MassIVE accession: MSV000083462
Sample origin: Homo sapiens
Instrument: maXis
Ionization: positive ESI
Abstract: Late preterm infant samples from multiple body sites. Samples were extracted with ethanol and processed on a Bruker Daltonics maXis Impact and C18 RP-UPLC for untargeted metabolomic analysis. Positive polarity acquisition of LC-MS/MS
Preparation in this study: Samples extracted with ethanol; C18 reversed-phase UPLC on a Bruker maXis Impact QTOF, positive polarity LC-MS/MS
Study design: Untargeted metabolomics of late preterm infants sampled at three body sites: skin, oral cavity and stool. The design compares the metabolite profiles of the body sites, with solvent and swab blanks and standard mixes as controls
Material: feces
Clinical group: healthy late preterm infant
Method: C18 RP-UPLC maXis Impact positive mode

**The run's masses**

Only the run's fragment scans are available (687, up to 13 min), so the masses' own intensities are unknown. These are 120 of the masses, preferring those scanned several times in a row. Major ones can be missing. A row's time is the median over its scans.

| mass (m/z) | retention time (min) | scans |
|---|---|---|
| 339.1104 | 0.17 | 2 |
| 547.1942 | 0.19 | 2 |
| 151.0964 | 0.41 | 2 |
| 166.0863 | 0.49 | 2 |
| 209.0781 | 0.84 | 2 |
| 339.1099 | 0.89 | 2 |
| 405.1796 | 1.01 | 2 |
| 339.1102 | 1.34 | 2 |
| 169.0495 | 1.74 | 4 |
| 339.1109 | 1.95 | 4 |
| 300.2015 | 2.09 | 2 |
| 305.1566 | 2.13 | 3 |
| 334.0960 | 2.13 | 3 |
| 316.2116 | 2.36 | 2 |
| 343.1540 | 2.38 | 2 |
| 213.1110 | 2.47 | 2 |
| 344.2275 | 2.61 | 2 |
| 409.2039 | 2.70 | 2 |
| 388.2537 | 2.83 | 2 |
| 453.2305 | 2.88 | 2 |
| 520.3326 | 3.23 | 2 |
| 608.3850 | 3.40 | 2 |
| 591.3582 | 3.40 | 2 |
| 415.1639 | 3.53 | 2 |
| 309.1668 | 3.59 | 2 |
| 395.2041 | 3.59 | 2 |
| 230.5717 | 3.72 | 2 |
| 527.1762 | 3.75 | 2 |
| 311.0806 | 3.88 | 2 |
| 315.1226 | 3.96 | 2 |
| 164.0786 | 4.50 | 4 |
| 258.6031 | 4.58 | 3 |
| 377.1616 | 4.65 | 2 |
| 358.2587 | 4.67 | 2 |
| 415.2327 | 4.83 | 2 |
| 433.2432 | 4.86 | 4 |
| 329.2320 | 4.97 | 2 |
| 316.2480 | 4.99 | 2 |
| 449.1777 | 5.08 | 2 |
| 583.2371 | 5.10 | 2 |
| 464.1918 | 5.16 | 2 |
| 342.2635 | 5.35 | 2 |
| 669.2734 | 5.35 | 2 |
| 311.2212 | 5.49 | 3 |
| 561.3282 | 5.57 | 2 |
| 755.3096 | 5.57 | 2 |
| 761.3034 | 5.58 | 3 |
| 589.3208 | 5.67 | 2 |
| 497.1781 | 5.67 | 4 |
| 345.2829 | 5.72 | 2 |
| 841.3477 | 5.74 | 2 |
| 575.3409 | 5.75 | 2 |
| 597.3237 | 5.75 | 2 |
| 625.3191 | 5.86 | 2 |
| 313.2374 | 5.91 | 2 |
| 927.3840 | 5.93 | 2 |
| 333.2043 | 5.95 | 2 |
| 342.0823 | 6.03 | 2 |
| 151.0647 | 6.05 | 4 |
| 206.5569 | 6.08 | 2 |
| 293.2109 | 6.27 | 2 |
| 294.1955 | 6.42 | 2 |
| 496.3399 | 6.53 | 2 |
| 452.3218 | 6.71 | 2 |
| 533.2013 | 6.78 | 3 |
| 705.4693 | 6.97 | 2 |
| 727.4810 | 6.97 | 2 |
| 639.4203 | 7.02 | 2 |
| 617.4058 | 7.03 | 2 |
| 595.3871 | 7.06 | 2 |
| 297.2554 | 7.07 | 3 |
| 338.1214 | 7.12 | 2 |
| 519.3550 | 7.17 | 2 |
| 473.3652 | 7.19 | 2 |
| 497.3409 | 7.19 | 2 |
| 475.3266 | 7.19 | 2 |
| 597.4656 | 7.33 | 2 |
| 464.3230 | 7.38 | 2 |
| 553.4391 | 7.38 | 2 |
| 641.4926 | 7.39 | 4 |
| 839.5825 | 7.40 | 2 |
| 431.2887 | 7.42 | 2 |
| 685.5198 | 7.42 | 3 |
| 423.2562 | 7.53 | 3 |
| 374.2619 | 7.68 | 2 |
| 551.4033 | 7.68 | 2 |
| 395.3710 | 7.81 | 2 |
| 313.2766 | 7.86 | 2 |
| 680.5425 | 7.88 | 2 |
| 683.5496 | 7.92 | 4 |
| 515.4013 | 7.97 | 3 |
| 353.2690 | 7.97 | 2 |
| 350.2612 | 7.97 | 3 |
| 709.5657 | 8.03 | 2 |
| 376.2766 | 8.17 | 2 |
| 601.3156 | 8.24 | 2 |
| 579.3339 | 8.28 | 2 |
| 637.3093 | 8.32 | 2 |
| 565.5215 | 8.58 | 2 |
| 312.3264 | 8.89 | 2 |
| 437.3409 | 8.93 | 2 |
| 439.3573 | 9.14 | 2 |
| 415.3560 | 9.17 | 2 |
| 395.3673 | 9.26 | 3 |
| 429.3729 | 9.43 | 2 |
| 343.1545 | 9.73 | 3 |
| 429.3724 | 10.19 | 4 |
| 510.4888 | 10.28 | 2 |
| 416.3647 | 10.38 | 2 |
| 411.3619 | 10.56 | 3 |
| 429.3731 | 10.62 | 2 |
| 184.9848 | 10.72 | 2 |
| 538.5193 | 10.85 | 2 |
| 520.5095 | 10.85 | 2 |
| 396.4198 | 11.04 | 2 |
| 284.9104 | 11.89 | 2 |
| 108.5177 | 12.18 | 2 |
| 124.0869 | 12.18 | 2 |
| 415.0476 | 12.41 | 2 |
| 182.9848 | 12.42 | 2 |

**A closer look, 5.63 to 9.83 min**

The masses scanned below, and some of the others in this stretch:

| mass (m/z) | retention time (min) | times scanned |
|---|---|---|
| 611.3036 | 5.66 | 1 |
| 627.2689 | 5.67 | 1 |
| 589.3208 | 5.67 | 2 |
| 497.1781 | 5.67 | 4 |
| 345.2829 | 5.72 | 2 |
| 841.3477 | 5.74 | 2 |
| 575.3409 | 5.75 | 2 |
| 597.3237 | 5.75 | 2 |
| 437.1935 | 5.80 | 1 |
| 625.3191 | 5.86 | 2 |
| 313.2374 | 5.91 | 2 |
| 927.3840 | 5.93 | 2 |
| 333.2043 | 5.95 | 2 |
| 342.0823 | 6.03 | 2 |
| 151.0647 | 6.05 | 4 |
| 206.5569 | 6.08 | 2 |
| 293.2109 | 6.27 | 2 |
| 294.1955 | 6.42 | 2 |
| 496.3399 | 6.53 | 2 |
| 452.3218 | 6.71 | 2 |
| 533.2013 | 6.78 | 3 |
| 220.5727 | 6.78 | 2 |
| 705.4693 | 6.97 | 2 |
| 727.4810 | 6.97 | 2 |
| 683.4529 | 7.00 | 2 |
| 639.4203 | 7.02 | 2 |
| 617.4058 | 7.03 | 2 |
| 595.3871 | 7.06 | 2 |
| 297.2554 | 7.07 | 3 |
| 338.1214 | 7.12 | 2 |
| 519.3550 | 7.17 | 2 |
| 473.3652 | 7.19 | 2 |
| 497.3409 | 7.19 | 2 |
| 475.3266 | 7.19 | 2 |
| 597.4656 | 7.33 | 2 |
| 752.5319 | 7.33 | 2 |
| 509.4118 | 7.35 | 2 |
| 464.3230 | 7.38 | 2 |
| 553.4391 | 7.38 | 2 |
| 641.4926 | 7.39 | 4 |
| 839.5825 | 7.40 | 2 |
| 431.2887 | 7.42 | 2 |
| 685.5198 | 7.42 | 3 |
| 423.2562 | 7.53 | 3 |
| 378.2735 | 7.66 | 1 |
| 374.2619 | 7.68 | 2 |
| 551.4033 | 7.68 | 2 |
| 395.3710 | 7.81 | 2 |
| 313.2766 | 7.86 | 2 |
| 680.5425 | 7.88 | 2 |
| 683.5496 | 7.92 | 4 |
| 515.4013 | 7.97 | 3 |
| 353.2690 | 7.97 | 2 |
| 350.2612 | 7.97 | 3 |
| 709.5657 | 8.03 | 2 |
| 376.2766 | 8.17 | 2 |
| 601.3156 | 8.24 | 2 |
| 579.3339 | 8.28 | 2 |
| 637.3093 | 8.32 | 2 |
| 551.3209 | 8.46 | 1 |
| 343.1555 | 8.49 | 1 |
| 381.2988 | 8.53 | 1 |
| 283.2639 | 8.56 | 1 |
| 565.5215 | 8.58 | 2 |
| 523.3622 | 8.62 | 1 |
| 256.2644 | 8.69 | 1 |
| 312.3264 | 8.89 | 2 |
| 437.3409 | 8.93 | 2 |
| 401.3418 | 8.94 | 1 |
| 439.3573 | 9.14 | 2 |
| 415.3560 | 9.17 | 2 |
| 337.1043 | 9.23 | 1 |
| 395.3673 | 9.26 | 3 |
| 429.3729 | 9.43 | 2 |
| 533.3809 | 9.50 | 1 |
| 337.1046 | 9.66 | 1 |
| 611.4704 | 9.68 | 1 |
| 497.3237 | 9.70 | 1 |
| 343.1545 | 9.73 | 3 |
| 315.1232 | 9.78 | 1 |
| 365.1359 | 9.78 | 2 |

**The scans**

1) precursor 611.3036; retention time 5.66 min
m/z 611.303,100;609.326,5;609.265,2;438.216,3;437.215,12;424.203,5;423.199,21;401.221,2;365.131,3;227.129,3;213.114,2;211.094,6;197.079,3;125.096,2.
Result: Ion formula probably C29H48NaO12+.
Peak formulas, by exact mass:
611.303: C29H48NaO12+ (precursor)
227.129: C12H19O4+
211.094: C9H16NaO4+
197.079: C8H14NaO4+
125.096: C8H13O+

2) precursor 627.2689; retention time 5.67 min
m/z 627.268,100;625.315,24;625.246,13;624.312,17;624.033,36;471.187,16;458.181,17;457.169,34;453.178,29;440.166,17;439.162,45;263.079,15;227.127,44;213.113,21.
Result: Ion formula probably C36H39N2O8+. Another ion of the same compound would help confirm this.
Peak formulas, by exact mass:
627.268: C36H39N2O8+ (precursor)
471.187: C25H29NO8+•
458.181: C24H28NO8+ (loss of C12H11N)
263.079: C13H13NO5+•
227.127: C12H19O4+
213.113: C11H17O4+

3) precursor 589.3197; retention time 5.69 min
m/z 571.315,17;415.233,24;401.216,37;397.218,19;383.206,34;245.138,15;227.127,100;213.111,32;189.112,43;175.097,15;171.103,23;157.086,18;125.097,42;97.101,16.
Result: Ion formula probably C29H49O12+.
Peak formulas, by exact mass:
415.233: C21H35O8+ (loss of C8H14O4)
401.216: C20H33O8+ (loss of C9H16O4)
383.206: C20H31O7+
245.138: C12H21O5+
227.127: C12H19O4+
213.111: C11H17O4+
189.112: C9H17O4+
175.097: C8H15O4+
157.086: C8H13O3+
125.097: C8H13O+
97.101: C7H13+

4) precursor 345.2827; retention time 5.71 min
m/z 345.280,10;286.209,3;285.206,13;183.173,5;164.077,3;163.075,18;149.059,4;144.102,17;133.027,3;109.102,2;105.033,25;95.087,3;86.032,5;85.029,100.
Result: Low-mass fragments fit 144.102 C7H14NO2+, 85.029 C4H5O2+.

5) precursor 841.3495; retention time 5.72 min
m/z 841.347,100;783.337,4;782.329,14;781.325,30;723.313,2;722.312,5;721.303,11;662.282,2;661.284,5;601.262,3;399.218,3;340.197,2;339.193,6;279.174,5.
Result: Precursor loses C2H4O2 to 781.325, C6H12O6 to 661.284.

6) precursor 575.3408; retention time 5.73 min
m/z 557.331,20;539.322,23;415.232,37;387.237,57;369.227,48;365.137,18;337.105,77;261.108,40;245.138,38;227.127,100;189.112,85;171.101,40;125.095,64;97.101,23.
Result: Ion formula probably C29H51O11+.
Peak formulas, by exact mass:
557.331: C29H49O10+ (loss of H2O)
539.322: C29H47O9+ (loss of 2 H2O)
415.232: C21H35O8+ (loss of C8H16O3)
387.237: C20H35O7+ (loss of C9H16O4)
369.227: C20H33O6+
245.138: C12H21O5+
227.127: C12H19O4+
189.112: C9H17O4+
171.101: C9H15O3+
125.095: C8H13O+
97.101: C7H13+

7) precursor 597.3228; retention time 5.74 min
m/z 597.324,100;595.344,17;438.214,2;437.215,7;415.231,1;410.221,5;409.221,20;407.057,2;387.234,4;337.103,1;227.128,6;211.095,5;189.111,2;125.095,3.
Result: Ion formula probably C29H50NaO11+.
Peak formulas, by exact mass:
597.324: C29H50NaO11+ (precursor)
437.215: C21H34NaO8+ (loss of C8H16O3)
387.234: C18H36NaO7+
227.128: C12H19O4+
211.095: C9H16NaO4+
125.095: C6H14NaO+

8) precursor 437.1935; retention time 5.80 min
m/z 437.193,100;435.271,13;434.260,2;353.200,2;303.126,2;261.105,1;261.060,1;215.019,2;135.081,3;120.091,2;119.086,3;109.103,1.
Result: Ion formula probably C24H30NaO6+. A better scan would help confirm this.

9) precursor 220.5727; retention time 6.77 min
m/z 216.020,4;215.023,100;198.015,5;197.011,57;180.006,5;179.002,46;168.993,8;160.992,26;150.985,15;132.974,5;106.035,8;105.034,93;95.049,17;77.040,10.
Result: Unknown.

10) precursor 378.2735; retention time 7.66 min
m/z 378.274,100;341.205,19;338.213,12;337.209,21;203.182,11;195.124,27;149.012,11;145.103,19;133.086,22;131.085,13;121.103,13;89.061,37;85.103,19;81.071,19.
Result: Low-mass fragments fit 133.086 C6H13O3+, 131.085 C10H11+. Commonly read as 133.086 (polyethylene glycol unit), though other structures fit.

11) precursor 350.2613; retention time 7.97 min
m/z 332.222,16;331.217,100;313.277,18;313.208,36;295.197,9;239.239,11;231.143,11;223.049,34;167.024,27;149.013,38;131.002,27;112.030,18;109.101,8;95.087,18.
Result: Low-mass fragments fit 109.101 C8H13+, 95.087 C7H11+.

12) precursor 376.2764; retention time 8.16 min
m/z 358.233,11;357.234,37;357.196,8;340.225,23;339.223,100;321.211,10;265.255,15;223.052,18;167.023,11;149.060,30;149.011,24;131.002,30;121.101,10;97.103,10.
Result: Low-mass fragments fit 121.101 C9H13+.

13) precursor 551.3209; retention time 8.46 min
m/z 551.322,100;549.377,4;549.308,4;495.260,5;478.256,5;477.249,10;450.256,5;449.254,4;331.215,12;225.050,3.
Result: Ion formula probably C28H48NaO9+. Another ion of the same compound would help confirm this.

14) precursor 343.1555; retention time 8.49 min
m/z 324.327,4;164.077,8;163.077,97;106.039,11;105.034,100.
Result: Ion formula C20H23O5+; adduct and structure open. A better scan would help confirm this.

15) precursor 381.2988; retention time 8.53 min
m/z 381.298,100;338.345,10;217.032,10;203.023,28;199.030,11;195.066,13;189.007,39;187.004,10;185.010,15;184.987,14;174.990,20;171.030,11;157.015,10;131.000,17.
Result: Ion formula probably C21H42NaO4+. Another ion of the same compound would help confirm this. Some main peaks are unassigned, so the spectrum may be mixed.

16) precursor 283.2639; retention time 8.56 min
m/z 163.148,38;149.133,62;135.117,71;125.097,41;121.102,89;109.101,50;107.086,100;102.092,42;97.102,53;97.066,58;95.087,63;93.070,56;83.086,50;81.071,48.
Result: Likely formula C18H34O2 ([M+H]+, ion C18H35O2+).
Peak formulas, by exact mass:
149.133: C11H17+
135.117: C10H15+
125.097: C8H13O+ (loss of C10H22O)
121.102: C9H13+
109.101: C8H13+ (loss of C10H22O2)
107.086: C8H11+
97.102: C7H13+ (loss of C11H22O2)
93.070: C7H9+
83.086: C6H11+
81.071: C6H9+

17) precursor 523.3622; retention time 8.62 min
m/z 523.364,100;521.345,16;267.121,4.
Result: Ion formula probably C28H52NaO7+. A better scan would help confirm this.

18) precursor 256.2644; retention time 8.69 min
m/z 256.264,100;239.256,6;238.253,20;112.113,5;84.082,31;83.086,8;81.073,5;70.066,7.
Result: Likely formula C16H33NO ([M+H]+, ion C16H34NO+). A better scan would help confirm this.
Peak formulas, by exact mass:
256.264: C16H34NO+ (precursor)
238.253: C16H32N+ (loss of H2O)
112.113: C7H14N+ (loss of C9H20O)
84.082: C5H10N+ (loss of C11H24O)
83.086: C6H11+ (loss of C10H23NO)

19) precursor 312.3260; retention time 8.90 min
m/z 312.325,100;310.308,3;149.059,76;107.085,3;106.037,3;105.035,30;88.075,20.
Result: Ion formula C20H42NO+; adduct and structure open. A better scan would help confirm this.

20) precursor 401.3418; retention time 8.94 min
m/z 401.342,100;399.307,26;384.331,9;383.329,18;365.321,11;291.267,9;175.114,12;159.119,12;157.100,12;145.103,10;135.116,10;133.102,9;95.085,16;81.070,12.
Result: Ion formula C27H45O2+; adduct and structure open. A better scan would help confirm this.

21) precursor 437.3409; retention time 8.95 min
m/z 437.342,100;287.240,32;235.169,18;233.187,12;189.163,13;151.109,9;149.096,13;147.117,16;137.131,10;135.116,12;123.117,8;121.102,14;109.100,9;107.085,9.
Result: Ion formula probably C30H45O2+.
Peak formulas, by exact mass:
437.342: C30H45O2+ (precursor)
235.169: C15H23O2+
189.163: C14H21+
149.096: C10H13O+
147.117: C11H15+
135.116: C10H15+
123.117: C9H15+
121.102: C9H13+
109.100: C8H13+
107.085: C8H11+

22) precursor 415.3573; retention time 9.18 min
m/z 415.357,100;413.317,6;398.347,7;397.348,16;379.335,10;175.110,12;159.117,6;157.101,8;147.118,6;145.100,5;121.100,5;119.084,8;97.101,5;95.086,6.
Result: Likely formula C28H46O2 ([M+H]+, ion C28H47O2+). Likely class: Steroids and steroid derivatives. A better scan would help confirm this.
Structure candidates for C28H46O2 [M+H]+, most likely first:
7-Ketocampesterol, CC(C)C(C)CCC(C)C1CCC2C3C(=O)C=C4CC(O)CCC4(C)C3CCC12C: 0.16
CCC(CCCC1CCC2C3C(=O)C=C4CC(O)CCC4(C)C3CCC12C)C(C)C: 0.09
CC(CCCC(C)(C)C)C1CCC2C3C(=O)C=C4CC(O)CCC4(C)C3CCC12C: 0.06
other: 0.69
Peak formulas, by exact mass:
415.357: C28H47O2+ (precursor)
397.348: C28H45O+ (loss of H2O)
379.335: C28H43+ (loss of 2 H2O)
159.117: C12H15+
157.101: C12H13+
121.100: C9H13+
97.101: C7H13+
95.086: C7H11+

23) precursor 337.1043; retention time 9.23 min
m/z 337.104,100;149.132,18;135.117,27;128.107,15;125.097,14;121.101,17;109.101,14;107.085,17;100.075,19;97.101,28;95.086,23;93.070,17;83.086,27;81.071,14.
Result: Low-mass fragments fit 149.132 C11H17+, 135.117 C10H15+, 128.107 C7H14NO+, 125.097 C8H13O+, 121.101 C9H13+, 109.101 C8H13+, 107.085 C8H11+, 97.101 C7H13+, 95.086 C7H11+, 93.070 C7H9+, 83.086 C6H11+. Formula candidates: C16H21N2O2S2+ 0.10.

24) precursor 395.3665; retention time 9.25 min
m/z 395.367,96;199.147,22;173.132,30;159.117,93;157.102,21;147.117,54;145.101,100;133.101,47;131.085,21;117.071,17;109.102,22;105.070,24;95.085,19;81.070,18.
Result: Ion formula probably C29H47+.
Structure candidates, most likely first:
Ikshusterol, CCC(CCC(C)C1CCC2C3C(O)C=C4CC(O)CCC4(C)C3CCC12C)C(C)C as [M+H-2H2O]+: 0.19
Stigmast-4-ene-3,6-diol, CCC(CCC(C)C1CCC2C3CC(O)C4=CC(O)CCC4(C)C3CCC12C)C(C)C as [M+H-2H2O]+: 0.04
CCC(CCC(C)C1CCC2C3C=CC4=CC=CCC4(C)C3CCC12C)C(C)C as [M+H]+: 0.04
other: 0.73
Peak formulas, by exact mass:
395.367: C29H47+ (precursor)
199.147: C15H19+ (loss of C14H28)
173.132: C13H17+
159.117: C12H15+
157.102: C12H13+
147.117: C11H15+
145.101: C11H13+
133.101: C10H13+
131.085: C10H11+
117.071: C9H9+
109.102: C8H13+
105.070: C8H9+
95.085: C7H11+
81.070: C6H9+

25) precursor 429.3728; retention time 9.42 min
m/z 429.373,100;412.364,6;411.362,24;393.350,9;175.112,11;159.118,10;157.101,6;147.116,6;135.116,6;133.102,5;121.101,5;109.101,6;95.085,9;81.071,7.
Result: Tentatively CCC(CCC(C)C1CCC2C3C(=O)C=C4CC(O)CCC4(C)C3CCC12C)C(C)C or a related isomer (C29H48O2, [M+H]+). Likely class: Steroids and steroid derivatives.
Structure candidates for C29H48O2 [M+H]+, most likely first:
CCC(CCC(C)C1CCC2C3C(=O)C=C4CC(O)CCC4(C)C3CCC12C)C(C)C: 0.24
6alpha-hydroxystigmast-4-en-3-one, CCC(CCC(C)C1CCC2C3CC(O)C4=CC(=O)CCC4(C)C3CCC12C)C(C)C: 0.10
CCC(CCC(C)C1CCC2C3C(C=O)=C4CC(O)CCC4(C)C3CCC12C)C(C)C: 0.05
other: 0.61
Peak formulas, by exact mass:
429.373: C29H49O2+ (precursor)
411.362: C29H47O+ (loss of H2O)
393.350: C29H45+ (loss of 2 H2O)
175.112: C12H15O+
159.118: C12H15+
157.101: C12H13+
147.116: C11H15+
135.116: C10H15+
133.102: C10H13+
121.101: C9H13+
109.101: C8H13+
95.085: C7H11+

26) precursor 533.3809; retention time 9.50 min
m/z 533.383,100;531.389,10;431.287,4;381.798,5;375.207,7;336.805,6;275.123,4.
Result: Ion formula probably C30H54NaO6+. Another ion of the same compound would help confirm this.

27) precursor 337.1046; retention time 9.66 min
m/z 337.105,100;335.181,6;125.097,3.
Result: Ion formula probably C18H18NaO5+. A better scan would help confirm this.

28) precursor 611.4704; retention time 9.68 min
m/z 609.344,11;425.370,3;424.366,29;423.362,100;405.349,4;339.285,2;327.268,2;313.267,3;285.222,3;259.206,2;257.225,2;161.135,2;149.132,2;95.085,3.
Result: Likely formula C39H62O5 ([M+H]+, ion C39H63O5+). A better scan would help confirm this.
Peak formulas, by exact mass:
423.362: C30H47O+ (loss of C9H16O4)

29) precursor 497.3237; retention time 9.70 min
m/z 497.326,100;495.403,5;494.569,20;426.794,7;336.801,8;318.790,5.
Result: Ion formula C29H46NaO5+; adduct and structure open. Another ion of the same compound would help confirm this.

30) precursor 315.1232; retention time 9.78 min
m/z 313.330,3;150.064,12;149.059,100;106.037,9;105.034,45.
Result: [M+H]+ of C18H18O5; probably Diethylene glycol dibenzoate, O=C(OCCOCCOC(=O)c1ccccc1)c1ccccc1 or a near isomer.
Structure candidates for C18H18O5 [M+H]+, most likely first:
Diethylene glycol dibenzoate, O=C(OCCOCCOC(=O)c1ccccc1)c1ccccc1: 0.42
other: 0.58
Peak formulas, by exact mass:
149.059: C9H9O2+ (loss of C9H10O3)
105.034: C7H5O+

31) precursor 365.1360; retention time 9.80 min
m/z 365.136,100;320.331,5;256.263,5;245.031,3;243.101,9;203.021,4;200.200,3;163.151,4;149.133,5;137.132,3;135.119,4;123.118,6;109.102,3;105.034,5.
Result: Ion formula probably C20H22NaO5+.

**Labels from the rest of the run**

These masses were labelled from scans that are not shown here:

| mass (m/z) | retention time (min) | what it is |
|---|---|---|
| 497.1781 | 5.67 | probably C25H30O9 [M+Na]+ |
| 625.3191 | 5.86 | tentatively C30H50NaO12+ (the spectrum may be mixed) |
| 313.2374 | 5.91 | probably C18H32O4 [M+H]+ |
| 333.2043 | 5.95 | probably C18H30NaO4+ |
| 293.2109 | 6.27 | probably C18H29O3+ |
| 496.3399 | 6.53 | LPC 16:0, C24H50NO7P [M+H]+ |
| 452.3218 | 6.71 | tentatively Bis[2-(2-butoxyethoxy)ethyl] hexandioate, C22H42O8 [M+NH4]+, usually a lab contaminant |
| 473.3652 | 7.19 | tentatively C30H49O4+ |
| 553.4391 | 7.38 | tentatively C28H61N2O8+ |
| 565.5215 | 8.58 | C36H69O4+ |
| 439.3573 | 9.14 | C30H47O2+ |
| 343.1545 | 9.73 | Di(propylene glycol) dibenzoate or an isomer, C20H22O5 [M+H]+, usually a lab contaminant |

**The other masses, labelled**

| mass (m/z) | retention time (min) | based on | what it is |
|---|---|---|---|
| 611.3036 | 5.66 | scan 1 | tentatively C29H48NaO12+ |
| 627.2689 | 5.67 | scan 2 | tentatively C36H39N2O8+ |
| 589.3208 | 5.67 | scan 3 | tentatively C29H49O12+ |
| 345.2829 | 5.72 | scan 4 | unlabelled |
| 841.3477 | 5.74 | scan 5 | unlabelled |
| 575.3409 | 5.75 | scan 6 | tentatively C29H51O11+ |
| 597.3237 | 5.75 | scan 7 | tentatively C29H50NaO11+ |
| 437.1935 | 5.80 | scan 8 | tentatively C24H30NaO6+ |
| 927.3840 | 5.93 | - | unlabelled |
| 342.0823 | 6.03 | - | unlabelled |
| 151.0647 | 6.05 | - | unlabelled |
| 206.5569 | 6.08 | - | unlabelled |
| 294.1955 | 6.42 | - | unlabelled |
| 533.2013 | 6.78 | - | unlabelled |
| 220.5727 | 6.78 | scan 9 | unlabelled |
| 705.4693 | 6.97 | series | likely an ethoxylated polymer, one of a series 44.026 Da apart in neutral mass |
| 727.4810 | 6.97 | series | likely an ethoxylated polymer, one of a series 44.026 Da apart in neutral mass |
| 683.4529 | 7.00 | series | likely an ethoxylated polymer, one of a series 44.026 Da apart in neutral mass |
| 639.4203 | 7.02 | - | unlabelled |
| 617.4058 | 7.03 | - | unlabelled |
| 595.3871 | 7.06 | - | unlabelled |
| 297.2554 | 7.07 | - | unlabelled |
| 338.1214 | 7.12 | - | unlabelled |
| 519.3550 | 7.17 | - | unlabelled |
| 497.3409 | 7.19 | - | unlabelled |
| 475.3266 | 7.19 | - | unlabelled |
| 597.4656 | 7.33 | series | likely an ethoxylated polymer, one of a series 44.026 Da apart in neutral mass |
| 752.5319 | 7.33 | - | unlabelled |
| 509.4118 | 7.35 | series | likely an ethoxylated polymer, one of a series 44.026 Da apart in neutral mass |
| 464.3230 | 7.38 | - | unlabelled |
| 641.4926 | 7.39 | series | likely an ethoxylated polymer, one of a series 44.026 Da apart in neutral mass |
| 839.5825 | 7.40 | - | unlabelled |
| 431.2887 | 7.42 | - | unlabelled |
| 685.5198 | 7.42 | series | likely an ethoxylated polymer, one of a series 44.026 Da apart in neutral mass |
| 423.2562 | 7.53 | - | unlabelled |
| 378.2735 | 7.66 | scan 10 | unlabelled |
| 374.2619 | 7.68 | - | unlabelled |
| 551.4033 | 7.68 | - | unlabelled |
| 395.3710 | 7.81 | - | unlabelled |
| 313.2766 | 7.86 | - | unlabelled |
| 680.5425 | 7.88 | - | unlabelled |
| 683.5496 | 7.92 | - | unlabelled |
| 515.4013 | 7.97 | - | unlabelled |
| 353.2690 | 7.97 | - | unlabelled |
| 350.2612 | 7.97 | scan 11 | unlabelled |
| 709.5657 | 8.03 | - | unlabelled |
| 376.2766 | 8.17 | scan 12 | unlabelled |
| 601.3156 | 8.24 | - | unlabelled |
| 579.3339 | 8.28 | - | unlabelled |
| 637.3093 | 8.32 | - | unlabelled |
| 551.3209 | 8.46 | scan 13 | tentatively C28H48NaO9+ |
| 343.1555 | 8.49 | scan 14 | probably C20H23O5+ |
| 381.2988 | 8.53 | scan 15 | tentatively C21H42NaO4+ (the spectrum may be mixed) |
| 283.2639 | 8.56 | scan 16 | probably C18H34O2 [M+H]+ |
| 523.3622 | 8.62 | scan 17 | tentatively C28H52NaO7+ |
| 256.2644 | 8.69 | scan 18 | probably C16H33NO [M+H]+ |
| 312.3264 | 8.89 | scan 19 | probably C20H42NO+ |
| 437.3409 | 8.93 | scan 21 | tentatively C30H45O2+ |
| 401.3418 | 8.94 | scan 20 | probably C27H45O2+ |
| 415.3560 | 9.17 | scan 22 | probably C28H46O2 [M+H]+ |
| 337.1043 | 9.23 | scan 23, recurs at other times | unlabelled (perhaps background, or a peak's tail) |
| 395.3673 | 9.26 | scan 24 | tentatively C29H47+ |
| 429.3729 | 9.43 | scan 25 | tentatively CCC(CCC(C)C1CCC2C3C(=O)C=C4CC(O)CCC4(C)C3CCC12C)C(C)C or an isomer, C29H48O2 [M+H]+ |
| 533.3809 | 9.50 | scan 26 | tentatively C30H54NaO6+ |
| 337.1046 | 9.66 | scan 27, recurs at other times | tentatively C18H18NaO5+ (perhaps background, or a peak's tail) |
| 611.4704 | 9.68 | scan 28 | probably C39H62O5 [M+H]+ |
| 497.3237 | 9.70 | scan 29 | probably C29H46NaO5+ |
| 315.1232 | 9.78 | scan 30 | likely Diethylene glycol dibenzoate or an isomer, C18H18O5 [M+H]+, usually a lab contaminant |
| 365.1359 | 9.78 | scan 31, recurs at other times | tentatively C20H22NaO5+ (perhaps background, or a peak's tail) |